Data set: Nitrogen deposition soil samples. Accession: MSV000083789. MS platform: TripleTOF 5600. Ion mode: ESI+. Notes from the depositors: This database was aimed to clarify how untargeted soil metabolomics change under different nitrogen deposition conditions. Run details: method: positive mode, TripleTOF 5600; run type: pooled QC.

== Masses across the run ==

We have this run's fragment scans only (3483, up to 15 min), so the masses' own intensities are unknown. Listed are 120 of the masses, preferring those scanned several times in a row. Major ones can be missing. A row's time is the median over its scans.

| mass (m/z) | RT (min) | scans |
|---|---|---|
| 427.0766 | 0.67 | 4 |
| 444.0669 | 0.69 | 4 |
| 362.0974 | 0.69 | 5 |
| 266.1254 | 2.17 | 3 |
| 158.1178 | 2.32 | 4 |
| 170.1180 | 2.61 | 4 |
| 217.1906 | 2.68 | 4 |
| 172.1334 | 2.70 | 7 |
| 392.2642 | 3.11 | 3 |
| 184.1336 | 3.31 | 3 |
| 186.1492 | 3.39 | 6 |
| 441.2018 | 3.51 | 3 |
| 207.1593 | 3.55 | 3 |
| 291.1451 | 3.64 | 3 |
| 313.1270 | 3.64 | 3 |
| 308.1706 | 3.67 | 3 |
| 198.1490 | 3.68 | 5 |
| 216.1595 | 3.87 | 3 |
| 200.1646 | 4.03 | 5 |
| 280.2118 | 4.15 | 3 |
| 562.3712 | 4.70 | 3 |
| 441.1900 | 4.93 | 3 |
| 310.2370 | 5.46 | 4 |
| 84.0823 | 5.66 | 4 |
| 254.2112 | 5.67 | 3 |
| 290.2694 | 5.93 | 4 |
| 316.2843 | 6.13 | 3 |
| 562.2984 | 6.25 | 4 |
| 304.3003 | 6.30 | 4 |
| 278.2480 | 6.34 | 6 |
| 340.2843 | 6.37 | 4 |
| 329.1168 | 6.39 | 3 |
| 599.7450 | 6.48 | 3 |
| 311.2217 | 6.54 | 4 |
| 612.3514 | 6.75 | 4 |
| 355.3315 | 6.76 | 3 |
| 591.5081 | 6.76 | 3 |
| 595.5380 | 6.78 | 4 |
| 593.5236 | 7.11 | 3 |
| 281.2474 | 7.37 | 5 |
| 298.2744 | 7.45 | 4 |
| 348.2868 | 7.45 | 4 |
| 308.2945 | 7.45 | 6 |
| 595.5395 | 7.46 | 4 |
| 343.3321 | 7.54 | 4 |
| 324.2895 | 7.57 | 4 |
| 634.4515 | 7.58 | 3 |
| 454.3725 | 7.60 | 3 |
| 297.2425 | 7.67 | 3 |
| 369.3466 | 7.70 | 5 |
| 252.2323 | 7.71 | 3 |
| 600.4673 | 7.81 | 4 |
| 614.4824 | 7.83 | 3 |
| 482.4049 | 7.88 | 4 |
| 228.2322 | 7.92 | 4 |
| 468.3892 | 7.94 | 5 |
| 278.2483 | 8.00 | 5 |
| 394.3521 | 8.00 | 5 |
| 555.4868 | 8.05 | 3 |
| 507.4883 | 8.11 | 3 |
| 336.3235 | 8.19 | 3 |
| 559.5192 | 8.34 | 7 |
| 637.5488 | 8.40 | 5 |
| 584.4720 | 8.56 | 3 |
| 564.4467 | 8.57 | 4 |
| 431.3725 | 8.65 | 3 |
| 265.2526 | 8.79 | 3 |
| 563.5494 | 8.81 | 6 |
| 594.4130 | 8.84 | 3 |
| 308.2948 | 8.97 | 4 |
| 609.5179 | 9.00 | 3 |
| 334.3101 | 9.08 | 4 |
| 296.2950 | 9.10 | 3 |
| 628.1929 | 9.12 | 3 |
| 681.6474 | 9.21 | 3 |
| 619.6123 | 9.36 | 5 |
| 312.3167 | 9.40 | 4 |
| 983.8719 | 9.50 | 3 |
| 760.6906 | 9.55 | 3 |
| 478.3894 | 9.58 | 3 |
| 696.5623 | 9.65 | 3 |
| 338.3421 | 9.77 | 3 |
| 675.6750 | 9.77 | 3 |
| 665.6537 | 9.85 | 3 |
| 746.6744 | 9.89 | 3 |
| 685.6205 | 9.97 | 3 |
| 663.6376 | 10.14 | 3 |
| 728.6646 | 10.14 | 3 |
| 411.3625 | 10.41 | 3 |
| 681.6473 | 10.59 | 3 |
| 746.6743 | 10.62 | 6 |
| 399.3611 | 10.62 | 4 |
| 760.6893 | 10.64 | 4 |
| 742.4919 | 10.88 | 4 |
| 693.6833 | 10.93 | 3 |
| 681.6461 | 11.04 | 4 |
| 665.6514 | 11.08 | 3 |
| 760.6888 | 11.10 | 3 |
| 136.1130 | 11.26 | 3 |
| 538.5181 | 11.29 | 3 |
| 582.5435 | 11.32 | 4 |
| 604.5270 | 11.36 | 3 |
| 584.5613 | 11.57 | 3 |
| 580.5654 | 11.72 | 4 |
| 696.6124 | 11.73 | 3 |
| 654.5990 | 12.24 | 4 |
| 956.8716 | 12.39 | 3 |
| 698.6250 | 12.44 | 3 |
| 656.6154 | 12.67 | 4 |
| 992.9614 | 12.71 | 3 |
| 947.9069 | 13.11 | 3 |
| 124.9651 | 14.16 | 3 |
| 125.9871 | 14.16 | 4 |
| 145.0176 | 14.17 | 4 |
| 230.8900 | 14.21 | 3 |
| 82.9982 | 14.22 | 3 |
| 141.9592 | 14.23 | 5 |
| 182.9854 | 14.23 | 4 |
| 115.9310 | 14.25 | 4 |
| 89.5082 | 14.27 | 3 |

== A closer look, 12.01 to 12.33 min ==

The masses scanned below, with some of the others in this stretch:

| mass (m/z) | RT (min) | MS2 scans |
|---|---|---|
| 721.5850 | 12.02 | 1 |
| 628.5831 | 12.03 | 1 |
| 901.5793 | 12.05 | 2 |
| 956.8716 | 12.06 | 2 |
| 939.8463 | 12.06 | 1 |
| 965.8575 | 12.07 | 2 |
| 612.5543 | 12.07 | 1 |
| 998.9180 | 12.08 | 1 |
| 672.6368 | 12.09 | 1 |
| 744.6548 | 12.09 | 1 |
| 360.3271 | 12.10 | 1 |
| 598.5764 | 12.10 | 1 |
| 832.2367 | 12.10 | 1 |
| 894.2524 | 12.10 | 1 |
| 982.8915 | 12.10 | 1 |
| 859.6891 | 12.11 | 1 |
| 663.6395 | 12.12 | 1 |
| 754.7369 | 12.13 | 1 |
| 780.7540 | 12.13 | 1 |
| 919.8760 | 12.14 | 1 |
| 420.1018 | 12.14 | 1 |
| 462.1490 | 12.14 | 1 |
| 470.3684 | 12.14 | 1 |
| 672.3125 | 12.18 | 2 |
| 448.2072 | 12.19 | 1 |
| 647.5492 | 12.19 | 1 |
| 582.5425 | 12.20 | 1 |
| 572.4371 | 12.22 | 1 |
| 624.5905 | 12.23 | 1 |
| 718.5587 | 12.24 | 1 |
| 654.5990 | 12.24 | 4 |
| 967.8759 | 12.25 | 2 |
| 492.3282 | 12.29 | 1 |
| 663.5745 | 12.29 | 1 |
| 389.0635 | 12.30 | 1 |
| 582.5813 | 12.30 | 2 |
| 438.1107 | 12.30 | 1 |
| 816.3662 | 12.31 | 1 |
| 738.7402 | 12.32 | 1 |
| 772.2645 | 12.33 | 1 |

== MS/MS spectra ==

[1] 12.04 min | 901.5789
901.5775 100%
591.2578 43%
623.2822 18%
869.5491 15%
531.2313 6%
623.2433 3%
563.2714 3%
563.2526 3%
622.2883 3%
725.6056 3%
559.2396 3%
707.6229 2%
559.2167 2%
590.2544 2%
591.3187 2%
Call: Best ion formula, uncertain: C56H77N4O6+. Likely class: Tetrapyrroles and derivatives.
Peaks: 901.5775 C56H77N4O6+ (precursor); 725.6056 C54H77+; 623.2822 C36H39N4O6+; 622.2883 C37H40N3O6+; 591.2578 C35H35N4O5+; 590.2544 C37H36NO6+; 563.2714 C34H35N4O4+; 563.2526 C35H35N2O5+; 559.2396 C34H31N4O4+; 559.2167 C36H31O6+

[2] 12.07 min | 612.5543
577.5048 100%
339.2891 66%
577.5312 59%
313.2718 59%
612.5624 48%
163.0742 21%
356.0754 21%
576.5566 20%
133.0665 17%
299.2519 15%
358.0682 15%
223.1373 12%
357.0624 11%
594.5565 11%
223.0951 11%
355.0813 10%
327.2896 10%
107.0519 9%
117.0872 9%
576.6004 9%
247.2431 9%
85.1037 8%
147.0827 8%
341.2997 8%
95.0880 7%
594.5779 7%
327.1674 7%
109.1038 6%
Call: Best ion formula, uncertain: C37H74NO5+.

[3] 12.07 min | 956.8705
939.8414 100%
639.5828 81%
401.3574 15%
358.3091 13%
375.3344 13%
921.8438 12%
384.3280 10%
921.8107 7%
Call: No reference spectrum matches. No confident formula. Mass differences fit NH3 to 939.8414, H2O + NH3 to 921.8438.

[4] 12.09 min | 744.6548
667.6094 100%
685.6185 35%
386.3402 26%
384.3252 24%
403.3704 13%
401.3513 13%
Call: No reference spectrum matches. Formula candidates: C47H86NO5+ 0.15.

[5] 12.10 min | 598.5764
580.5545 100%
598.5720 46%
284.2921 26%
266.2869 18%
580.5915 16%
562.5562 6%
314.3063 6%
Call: Best ion formula, uncertain: C37H76NO4+. A better scan would help confirm this. Some main peaks are unassigned, so the spectrum may be mixed.

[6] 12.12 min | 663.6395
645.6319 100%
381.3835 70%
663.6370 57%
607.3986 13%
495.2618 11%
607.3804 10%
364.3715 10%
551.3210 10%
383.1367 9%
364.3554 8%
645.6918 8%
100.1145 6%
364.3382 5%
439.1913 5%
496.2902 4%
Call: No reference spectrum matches. Formula candidates: C42H83N2O3+ 0.82. If right, neutral C42H82N2O3, [M+H]+. Assuming C42H83N2O3+: peaks explained: 645.6319 C42H81N2O2+, 381.3835 C24H49N2O+, 364.3554 C24H46NO+. Mass differences fit H2O to 645.6319.

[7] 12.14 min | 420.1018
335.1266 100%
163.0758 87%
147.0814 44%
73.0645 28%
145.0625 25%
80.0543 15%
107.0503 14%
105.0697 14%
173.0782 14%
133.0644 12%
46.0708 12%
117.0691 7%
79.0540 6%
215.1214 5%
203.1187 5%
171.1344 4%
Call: Best ion formula, uncertain: C19H16F6NO3+.
Peaks: 215.1214 C15H16F+; 133.0644 C9H9O+; 117.0691 C9H9+; 73.0645 C4H9O+

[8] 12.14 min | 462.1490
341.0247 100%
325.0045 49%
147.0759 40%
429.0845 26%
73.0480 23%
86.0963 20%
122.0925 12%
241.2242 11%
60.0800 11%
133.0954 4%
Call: Likely siloxane background ion. A better scan would help confirm this.

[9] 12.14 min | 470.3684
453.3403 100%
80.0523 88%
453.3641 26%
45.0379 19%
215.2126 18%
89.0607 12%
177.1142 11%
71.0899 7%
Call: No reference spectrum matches. No confident formula. Mass differences fit NH3 to 453.3403. Small ions: 89.0607 C4H9O2+.

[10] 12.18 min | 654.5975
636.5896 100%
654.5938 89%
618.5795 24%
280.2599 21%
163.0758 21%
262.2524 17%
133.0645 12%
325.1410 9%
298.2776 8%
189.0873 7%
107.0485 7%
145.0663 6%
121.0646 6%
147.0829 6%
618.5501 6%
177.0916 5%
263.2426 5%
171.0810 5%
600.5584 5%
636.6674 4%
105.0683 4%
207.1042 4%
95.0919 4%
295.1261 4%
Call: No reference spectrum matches. No confident formula. Mass differences fit H2O to 636.5896, 2 H2O to 618.5795.

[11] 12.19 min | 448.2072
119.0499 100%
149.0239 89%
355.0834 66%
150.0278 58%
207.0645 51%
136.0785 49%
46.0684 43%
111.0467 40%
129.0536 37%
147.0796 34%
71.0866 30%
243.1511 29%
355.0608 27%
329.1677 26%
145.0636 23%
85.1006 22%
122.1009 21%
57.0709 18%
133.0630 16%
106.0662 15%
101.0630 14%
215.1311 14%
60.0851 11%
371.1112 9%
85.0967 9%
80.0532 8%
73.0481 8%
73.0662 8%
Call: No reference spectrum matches. No confident formula. Small ions: 85.1006 C6H13+, 71.0866 C5H11+, 57.0709 C4H9+.

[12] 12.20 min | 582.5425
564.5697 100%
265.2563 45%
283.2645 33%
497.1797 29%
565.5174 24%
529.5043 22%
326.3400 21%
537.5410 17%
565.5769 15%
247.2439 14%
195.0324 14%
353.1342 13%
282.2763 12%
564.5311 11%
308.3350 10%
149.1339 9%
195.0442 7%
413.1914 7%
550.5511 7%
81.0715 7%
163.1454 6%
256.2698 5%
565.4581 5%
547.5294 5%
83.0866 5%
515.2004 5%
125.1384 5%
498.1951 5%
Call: Best ion formula, uncertain: C36H72NO4+.

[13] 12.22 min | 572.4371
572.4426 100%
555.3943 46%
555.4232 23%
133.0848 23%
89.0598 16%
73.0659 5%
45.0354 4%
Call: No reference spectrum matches. No confident formula. Small ions: 89.0598 C4H9O2+, 45.0354 C2H5O+. Often a marker: 89.0598 (polyethylene glycol unit); isomers are possible.

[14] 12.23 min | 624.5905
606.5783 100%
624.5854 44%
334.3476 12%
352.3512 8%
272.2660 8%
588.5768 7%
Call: A weak lead: Cer 39:1;O3, C39H77NO4, [M+H]+.
Peaks: 606.5783 C39H76NO3+ (H2O lost); 588.5768 C39H74NO2+ (2 H2O lost); 334.3476 C23H44N+

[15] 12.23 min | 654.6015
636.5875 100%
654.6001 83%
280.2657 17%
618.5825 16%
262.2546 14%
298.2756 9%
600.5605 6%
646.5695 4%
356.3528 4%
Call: A weak lead: Cer 40:1;O4, C40H79NO5, [M+H]+.
Peaks: 654.6001 C40H80NO5+ (precursor); 636.5875 C40H78NO4+ (H2O lost); 618.5825 C40H76NO3+ (2 H2O lost); 600.5605 C36H74NO5+ (C4H6 lost); 356.3528 C22H46NO2+; 298.2756 C18H36NO2+; 280.2657 C18H34NO+; 262.2546 C18H32N+

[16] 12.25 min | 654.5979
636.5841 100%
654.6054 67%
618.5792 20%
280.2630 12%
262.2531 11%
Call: Composition C40H80NO5+; not identified further.

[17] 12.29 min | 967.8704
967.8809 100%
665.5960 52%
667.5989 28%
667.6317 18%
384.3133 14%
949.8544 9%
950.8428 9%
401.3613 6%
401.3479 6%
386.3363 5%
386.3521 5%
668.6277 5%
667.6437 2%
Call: Best ion formula, uncertain: C63H115O6+.
Peaks: 967.8809 C63H115O6+ (precursor); 949.8544 C63H113O5+ (H2O lost); 667.6437 C46H83O2+; 667.6317 C42H83O5+; 667.5989 C45H79O3+; 665.5960 C45H77O3+; 401.3613 C24H49O4+

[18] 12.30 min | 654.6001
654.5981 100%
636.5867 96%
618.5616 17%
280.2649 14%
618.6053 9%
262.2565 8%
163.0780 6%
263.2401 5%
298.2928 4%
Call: A weak lead: Cer 40:1;O4, C40H79NO5, [M+H]+.
Peaks: 654.5981 C40H80NO5+ (precursor); 636.5867 C40H78NO4+ (H2O lost); 280.2649 C18H34NO+; 263.2401 C18H31O+; 262.2565 C18H32N+

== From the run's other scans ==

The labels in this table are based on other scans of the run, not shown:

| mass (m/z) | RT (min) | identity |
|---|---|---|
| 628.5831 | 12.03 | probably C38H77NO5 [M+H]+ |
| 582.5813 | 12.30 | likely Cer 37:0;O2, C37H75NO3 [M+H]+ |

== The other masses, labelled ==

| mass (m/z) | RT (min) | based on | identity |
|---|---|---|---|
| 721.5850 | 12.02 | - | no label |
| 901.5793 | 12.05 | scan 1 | tentatively C56H77N4O6+ |
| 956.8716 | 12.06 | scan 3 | no label |
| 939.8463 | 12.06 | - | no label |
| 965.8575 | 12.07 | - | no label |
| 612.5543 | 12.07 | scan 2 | tentatively C37H74NO5+ |
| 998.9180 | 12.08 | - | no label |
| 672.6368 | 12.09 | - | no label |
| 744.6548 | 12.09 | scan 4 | no label |
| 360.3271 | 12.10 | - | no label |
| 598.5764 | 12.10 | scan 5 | tentatively C37H76NO4+ (the spectrum may be mixed) |
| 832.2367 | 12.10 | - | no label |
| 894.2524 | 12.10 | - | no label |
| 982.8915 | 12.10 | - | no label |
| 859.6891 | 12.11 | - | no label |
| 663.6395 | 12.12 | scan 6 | no label |
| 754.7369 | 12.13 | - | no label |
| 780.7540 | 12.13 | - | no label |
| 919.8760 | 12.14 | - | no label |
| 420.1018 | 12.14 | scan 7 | tentatively C19H16F6NO3+ |
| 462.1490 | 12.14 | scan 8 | probably a siloxane background ion |
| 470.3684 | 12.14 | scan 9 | no label |
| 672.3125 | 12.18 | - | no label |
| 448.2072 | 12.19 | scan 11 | no label |
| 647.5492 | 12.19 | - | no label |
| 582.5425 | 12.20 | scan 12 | tentatively C36H72NO4+ |
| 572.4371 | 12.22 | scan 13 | no label |
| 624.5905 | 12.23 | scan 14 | tentatively Cer 39:1;O3, C39H77NO4 [M+H]+ |
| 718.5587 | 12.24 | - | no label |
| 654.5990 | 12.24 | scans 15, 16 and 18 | tentatively Cer 40:1;O4, C40H79NO5 [M+H]+ |
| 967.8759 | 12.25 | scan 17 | tentatively C63H115O6+ |
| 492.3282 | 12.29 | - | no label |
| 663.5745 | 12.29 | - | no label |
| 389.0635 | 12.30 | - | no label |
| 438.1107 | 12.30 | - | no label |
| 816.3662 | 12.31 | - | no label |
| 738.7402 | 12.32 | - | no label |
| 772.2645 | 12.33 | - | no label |